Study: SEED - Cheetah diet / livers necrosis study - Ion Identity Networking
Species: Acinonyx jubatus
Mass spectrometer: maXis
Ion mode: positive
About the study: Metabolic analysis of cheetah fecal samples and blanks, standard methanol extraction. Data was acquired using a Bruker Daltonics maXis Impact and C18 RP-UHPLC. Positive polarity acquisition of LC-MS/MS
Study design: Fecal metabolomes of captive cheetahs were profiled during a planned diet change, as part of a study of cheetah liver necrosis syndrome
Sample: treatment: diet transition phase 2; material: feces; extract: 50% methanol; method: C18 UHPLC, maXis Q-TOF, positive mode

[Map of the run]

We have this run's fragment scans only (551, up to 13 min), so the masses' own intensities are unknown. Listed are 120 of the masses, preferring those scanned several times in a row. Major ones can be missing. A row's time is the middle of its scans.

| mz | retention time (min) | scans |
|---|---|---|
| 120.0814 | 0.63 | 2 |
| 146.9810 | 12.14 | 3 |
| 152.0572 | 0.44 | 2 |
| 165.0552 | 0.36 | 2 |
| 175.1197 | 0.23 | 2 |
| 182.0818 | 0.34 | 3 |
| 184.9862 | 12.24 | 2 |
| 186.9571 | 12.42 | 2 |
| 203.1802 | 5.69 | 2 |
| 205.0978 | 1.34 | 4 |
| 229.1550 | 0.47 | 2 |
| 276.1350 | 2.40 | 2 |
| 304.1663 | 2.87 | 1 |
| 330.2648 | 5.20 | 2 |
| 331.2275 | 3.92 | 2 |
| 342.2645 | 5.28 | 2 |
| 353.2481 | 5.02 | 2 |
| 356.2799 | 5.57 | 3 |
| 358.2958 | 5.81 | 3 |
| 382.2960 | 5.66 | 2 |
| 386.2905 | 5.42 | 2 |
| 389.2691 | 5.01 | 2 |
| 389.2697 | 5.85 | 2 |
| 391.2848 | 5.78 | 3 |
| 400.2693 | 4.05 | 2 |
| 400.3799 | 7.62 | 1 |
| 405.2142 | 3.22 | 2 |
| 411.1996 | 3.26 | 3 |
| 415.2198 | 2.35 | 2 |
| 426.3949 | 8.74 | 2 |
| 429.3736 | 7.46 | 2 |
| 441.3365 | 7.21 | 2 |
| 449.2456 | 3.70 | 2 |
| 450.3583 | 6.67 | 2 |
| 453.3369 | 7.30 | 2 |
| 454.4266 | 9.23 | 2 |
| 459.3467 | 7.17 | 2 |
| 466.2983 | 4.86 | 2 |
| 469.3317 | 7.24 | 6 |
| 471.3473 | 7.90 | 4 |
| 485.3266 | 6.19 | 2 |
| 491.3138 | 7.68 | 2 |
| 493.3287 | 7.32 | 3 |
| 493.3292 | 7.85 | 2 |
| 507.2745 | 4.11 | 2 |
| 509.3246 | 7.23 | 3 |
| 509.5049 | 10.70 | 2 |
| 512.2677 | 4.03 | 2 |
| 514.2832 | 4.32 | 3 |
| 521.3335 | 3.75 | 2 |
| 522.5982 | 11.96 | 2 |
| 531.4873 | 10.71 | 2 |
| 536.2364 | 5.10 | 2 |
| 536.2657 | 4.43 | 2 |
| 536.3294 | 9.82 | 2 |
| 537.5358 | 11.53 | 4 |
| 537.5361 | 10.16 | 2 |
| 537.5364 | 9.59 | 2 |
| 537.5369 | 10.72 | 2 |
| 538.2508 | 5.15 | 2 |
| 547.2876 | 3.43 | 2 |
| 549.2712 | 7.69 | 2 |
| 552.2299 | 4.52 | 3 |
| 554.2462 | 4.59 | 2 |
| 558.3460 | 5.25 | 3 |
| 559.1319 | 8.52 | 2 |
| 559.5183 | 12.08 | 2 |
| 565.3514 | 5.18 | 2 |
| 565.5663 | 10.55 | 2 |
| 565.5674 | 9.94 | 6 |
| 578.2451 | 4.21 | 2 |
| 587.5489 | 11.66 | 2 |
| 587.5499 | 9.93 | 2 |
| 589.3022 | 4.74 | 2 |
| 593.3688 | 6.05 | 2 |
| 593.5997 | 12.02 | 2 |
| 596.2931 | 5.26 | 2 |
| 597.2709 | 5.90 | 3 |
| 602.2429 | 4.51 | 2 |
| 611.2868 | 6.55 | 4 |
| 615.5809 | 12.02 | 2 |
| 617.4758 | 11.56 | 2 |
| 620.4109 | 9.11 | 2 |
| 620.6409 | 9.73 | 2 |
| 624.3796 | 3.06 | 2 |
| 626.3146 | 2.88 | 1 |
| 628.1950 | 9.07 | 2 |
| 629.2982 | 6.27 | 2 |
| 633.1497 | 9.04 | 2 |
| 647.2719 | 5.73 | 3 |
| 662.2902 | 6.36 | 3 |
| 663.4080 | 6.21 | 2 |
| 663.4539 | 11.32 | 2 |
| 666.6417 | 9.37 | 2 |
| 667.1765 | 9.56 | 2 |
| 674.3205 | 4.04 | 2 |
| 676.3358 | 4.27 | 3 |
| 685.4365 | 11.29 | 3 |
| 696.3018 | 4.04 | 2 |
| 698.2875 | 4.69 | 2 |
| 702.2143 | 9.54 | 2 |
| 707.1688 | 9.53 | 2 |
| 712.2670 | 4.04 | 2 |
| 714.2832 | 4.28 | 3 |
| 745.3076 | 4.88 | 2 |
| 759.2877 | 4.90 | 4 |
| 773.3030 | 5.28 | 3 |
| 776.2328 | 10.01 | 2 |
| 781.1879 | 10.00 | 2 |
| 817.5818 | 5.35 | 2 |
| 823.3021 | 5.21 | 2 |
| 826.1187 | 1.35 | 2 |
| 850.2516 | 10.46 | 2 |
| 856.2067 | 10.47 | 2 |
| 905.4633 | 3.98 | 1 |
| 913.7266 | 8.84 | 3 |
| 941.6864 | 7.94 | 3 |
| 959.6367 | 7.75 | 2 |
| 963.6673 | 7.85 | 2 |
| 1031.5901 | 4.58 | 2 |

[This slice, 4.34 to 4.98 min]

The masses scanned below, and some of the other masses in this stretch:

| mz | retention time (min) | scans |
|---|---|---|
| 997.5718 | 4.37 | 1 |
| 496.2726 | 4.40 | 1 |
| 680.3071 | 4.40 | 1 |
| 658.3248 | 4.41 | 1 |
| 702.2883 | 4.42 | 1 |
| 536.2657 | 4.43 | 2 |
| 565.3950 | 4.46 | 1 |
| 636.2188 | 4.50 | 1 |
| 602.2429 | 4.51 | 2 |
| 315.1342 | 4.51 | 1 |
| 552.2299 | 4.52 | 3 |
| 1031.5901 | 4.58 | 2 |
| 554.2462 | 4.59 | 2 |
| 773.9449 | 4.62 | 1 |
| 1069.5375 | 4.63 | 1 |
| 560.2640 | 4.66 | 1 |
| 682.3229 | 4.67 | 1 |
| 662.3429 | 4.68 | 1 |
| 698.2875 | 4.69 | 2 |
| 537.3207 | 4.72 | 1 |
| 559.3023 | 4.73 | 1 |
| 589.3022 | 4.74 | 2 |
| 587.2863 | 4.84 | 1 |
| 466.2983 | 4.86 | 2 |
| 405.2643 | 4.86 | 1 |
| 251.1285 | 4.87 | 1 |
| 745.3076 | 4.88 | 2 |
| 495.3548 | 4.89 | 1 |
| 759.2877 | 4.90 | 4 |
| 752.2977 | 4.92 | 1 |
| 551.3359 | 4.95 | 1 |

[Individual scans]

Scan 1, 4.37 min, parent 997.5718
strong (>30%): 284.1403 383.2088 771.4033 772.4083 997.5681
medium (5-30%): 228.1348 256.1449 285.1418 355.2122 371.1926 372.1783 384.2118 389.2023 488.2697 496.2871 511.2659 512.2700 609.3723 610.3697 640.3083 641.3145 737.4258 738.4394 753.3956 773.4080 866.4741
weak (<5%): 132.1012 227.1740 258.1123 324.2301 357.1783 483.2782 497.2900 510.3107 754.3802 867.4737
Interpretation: Ion formula probably C49H77N10O12+.
Peak formulas, by exact mass:
  997.5681 C49H77N10O12+ precursor
  324.2301 C17H30N3O3+
  284.1403 C16H18N3O2+
  256.1449 C15H18N3O+
  228.1348 C10H18N3O3+

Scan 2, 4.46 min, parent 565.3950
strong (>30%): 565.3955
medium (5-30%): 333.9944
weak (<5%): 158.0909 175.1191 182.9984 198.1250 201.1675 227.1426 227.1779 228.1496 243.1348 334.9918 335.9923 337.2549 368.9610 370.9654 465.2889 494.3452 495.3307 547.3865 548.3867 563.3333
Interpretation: Ion formula probably C30H53N4O6+. A better scan would help confirm this.

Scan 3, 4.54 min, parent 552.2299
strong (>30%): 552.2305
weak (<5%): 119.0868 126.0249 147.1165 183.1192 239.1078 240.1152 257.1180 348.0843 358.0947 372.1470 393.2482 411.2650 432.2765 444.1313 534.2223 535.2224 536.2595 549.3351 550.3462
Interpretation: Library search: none. No formula scored well. Neutral losses: H2O to 534.2223. By mass alone: 147.1165 C11H15+, 119.0868 C9H11+.

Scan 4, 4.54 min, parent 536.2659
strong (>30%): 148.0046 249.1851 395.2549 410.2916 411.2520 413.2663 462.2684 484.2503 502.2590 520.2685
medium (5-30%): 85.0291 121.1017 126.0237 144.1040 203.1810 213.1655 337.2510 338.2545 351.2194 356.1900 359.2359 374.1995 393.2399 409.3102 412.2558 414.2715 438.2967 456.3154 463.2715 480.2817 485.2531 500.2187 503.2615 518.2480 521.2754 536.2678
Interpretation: Ion formula probably C26H43NNaO7S+.
Peak formulas, by exact mass:
  536.2678 C26H43NNaO7S+ precursor
  413.2663 C24H38NaO4+
  411.2520 C24H36NaO4+
  410.2916 C23H40NO5+
  395.2549 C24H36NaO3+
  356.1900 C18H30NO4S+
  337.2510 C22H34NaO+
  249.1851 C16H25O2+
  213.1655 C16H21+
  203.1810 C15H23+
  148.0046 C2H7NNaO3S+
  121.1017 C9H13+
  85.0291 C4H5O2+

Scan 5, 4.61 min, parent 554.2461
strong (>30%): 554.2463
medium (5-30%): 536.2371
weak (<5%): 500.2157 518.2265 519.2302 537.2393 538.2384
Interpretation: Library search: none. Formula candidates: C23H40NO14+, score 0.85. Top candidate: [M+H]+ of C23H39NO14. If C23H40NO14+: peaks explained: 536.2371 C23H38NO13+, 518.2265 C23H36NO12+, 500.2157 C23H34NO11+. Neutral losses: H2O to 536.2371, 2 H2O to 518.2265, 3 H2O to 500.2157.

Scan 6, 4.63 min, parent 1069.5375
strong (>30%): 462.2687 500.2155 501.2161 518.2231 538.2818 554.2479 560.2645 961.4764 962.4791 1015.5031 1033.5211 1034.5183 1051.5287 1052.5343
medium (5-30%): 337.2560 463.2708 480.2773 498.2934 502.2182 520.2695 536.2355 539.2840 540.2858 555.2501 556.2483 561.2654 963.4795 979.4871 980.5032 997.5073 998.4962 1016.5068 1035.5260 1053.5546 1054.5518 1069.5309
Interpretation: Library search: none. No formula scored well. Neutral losses: H2O to 1051.5287, 2 H2O to 1033.5211.

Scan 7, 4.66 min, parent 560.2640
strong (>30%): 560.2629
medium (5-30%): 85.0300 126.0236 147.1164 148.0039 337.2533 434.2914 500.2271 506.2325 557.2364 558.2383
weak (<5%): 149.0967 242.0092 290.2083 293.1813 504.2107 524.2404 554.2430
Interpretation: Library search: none. No formula scored well. Neutral losses: 3 H2O to 506.2325. By mass alone: 149.0967 C10H13O+.

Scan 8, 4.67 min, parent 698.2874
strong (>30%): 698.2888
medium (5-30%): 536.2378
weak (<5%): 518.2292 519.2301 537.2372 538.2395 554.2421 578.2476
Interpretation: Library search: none. Formula candidates: C30H52NO13S2+, score 0.11. Neutral losses: C6H10O5 to 536.2378.

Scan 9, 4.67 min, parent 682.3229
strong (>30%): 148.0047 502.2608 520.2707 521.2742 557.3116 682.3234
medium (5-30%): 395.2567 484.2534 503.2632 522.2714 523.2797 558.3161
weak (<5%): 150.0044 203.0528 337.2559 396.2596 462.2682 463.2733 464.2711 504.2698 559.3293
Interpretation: Ion C32H53NNaO11S+, likely [M+Na]+ of C32H53NO11S; structure open. Likely class: Steroids and steroid derivatives.
Peak formulas, by exact mass:
  682.3234 C32H53NNaO11S+ precursor
  520.2707 C26H43NNaO6S+
  502.2608 C26H41NNaO5S+
  464.2711 C22H42NO7S+
  395.2567 C24H36NaO3+
  148.0047 C2H7NNaO3S+
Chance of each structure for C32H53NO11S [M+Na]+:
  CC(CCC(=O)NCCS(=O)(=O)O)C1CCC2C3C(=O)CC4CC(OC5OC(CO)C(O)C(O)C5O)CCC4(C)C3CCC12C (in silico) (0.14)
  CC(CCC(=O)NCCS(=O)(=O)O)C1CCC2C3C(OC4OC(CO)C(O)C(O)C4O)CC4CC(=O)CCC4(C)C3CCC12C (in silico) (0.04)
  something else (0.82)

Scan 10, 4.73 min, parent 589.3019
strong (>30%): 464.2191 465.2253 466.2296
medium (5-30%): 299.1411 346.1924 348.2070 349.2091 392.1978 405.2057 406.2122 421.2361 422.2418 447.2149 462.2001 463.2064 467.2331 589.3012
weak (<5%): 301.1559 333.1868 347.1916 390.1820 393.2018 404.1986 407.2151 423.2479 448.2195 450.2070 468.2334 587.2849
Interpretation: Ion C33H41N4O6+, likely [M+H]+ of C33H40N4O6; structure open. Likely class: Tetrapyrroles and derivatives.
Peak formulas, by exact mass:
  589.3012 C33H41N4O6+ precursor
  465.2253 C26H31N3O5+•
  464.2191 C26H30N3O5+
  421.2361 C22H33N2O6+
  406.2122 C24H28N3O3+
  392.1978 C23H26N3O3+
  348.2070 C22H26N3O+
  346.1924 C22H24N3O+
  333.1868 C23H25O2+
  301.1559 C17H21N2O3+
  299.1411 C17H19N2O3+
Chance of each structure for C33H40N4O6 [M+H]+:
  CC=C1C(=CC2=NC(=Cc3[nH]c(CC4NC(=O)C(CC)=C4C)c(C)c3CCC(=O)O)C(CCC(=O)O)=C2C)NC(=O)C1C (in silico) (0.13)
  something else (0.87)

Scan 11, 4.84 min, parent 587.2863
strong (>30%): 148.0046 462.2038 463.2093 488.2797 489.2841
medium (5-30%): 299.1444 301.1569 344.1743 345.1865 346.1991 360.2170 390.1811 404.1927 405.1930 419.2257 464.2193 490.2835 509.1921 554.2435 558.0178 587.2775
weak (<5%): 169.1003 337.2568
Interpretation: Ion C33H39N4O6+, likely [M+H]+ of C33H38N4O6; structure open. Likely class: Tetrapyrroles and derivatives. A better scan would help confirm this.
Peak formulas, by exact mass:
  488.2797 C31H38NO4+ loss of C2HN3O2
  464.2193 C26H30N3O5+
  463.2093 C26H29N3O5+•
  462.2038 C26H28N3O5+
  419.2257 C28H27N4+
  405.1930 C23H25N4O3+
  390.1811 C23H24N3O3+
  346.1991 C15H28N3O6+
  345.1865 C24H25O2+
  301.1569 C17H21N2O3+
  299.1444 C22H19O+

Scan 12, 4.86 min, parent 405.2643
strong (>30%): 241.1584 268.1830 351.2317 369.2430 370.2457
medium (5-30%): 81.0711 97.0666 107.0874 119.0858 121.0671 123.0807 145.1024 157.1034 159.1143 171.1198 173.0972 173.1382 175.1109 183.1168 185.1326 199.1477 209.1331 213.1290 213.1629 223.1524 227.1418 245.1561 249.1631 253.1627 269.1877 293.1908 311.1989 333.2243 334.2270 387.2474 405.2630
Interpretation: Ion C24H37O5+, likely [M+H]+ of C24H36O5; structure open. Likely class: Steroids and steroid derivatives.
Peak formulas, by exact mass:
  405.2630 C24H37O5+ precursor
  369.2430 C24H33O3+ loss of 2 H2O
  351.2317 C24H31O2+ loss of 3 H2O
  333.2243 C24H29O+
  293.1908 C21H25O+
  268.1830 C19H24O+•
  241.1584 C17H21O+
  213.1290 C15H17O+
  209.1331 C16H17+
  199.1477 C15H19+
  185.1326 C14H17+
  183.1168 C14H15+
  173.0972 C12H13O+
  145.1024 C11H13+
  123.0807 C8H11O+
  119.0858 C9H11+
  81.0711 C6H9+
Chance of each structure for C24H36O5 [M+H]+:
  7alpha,12alpha-dihydroxy-3-oxochol-4-en-24-oate, CC(CCC(=O)O)C1CCC2C3C(O)CC4=CC(=O)CCC4(C)C3CC(O)C12C (0.44)
  3alpha,12alpha-Dihydroxy-6-oxo-5beta-chol-7-en-24-oic Acid, CC(CCC(=O)O)C1CCC2C3=CC(=O)C4CC(O)CCC4(C)C3CC(O)C21C (0.16)
  something else (0.40)

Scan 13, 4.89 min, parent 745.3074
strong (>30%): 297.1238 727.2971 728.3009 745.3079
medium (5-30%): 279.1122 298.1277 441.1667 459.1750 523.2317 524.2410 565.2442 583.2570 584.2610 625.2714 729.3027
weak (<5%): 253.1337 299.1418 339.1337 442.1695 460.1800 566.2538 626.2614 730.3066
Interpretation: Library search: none. Formula candidates: C33H49N2O17+, score 0.10. Neutral losses: H2O to 727.2971, C6H10O5 to 583.2570.

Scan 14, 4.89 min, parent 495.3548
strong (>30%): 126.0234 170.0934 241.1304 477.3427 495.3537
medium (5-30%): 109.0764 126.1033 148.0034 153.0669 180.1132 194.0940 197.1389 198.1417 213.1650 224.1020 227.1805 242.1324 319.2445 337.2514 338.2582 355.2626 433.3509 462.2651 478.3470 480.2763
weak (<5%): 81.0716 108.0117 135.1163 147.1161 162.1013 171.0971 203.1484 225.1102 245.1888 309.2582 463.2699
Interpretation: Ion C26H47N4O5+, likely [M+H]+ of C26H46N4O5; structure open.
Peak formulas, by exact mass:
  495.3537 C26H47N4O5+ precursor
  477.3427 C26H45N4O4+ loss of H2O
  355.2626 C24H35O2+
  337.2514 C19H33N2O3+
  319.2445 C24H31+
  309.2582 C23H33+
  241.1304 C10H17N4O3+
  227.1805 C17H23+
  213.1650 C16H21+
  194.0940 C9H12N3O2+
  180.1132 C9H14N3O+
  170.0934 C7H12N3O2+
  153.0669 C7H9N2O2+
  126.1033 C6H12N3+
  109.0764 C6H9N2+
Chance of each structure for C26H46N4O5 [M+H]+:
  Cn1cncc1CC(NC(=O)CCNC(=O)CCCCCCCCCCCCCCCO)C(=O)O (in silico) (0.10)
  CCCCCCCCCCCCCC(O)CC(=O)NCCC(=O)NC(Cc1cncn1C)C(=O)O (in silico) (0.08)
  something else (0.82)

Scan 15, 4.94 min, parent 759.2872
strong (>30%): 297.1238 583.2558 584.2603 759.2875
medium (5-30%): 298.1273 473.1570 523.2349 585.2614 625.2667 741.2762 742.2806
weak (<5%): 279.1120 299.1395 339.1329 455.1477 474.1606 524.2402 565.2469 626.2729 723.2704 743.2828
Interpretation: Ion C39H43N4O12+, likely [M+H]+ of C39H42N4O12; structure open. Likely class: Tetrapyrroles and derivatives.
Peak formulas, by exact mass:
  759.2875 C39H43N4O12+ precursor
  741.2762 C39H41N4O11+ loss of H2O
  524.2402 C28H34N3O7+
  473.1570 C23H25N2O9+
  299.1395 C17H19N2O3+
  297.1238 C17H17N2O3+

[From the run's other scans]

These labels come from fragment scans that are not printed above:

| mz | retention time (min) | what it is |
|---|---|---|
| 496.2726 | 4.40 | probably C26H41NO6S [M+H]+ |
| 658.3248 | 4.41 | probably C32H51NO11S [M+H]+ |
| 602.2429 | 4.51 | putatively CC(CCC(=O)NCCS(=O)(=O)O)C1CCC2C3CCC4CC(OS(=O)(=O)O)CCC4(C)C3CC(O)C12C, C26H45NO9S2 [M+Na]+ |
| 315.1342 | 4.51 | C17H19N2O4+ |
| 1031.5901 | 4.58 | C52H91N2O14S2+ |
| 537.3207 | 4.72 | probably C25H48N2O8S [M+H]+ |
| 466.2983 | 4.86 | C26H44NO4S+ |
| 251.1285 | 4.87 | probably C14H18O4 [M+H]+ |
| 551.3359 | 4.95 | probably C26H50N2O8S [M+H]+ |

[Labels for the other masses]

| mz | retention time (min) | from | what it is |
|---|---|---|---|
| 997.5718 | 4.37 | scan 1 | tentatively C49H77N10O12+ |
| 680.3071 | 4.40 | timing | probably [M+Na]+ of the molecule that gives 658.3248 (C32H51NO11S) |
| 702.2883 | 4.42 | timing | probably [M+2Na-H]+ of the molecule that gives 658.3248 (C32H51NO11S) |
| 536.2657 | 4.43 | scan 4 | tentatively C26H43NNaO7S+ |
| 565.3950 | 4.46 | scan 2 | tentatively C30H53N4O6+ |
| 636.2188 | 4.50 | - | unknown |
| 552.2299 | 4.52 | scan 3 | unknown |
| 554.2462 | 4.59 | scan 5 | unknown |
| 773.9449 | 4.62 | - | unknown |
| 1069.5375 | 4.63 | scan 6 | unknown |
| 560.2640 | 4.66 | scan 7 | unknown |
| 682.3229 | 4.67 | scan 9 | probably C32H53NO11S [M+Na]+ |
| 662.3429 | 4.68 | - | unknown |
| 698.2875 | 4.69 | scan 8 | unknown |
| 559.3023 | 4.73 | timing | probably [M+Na]+ of the molecule that gives 537.3207 (C25H48N2O8S) |
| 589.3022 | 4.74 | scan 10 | probably C33H40N4O6 [M+H]+ |
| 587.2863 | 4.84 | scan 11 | probably C33H38N4O6 [M+H]+ |
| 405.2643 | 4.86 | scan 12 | probably C24H36O5 [M+H]+ |
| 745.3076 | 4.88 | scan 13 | unknown |
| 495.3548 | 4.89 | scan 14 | probably C26H46N4O5 [M+H]+ |
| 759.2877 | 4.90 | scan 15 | probably C39H42N4O12 [M+H]+ |
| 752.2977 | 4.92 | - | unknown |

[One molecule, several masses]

- At 4.41 min, 3 masses probably come from one molecule, C32H51NO11S: 658.3248 [M+H]+, 680.3071 [M+Na]+ and 702.2883 [M+2Na-H]+.
- At 4.72 min, 2 masses probably come from one molecule, C25H48N2O8S: 537.3207 [M+H]+ and 559.3023 [M+Na]+.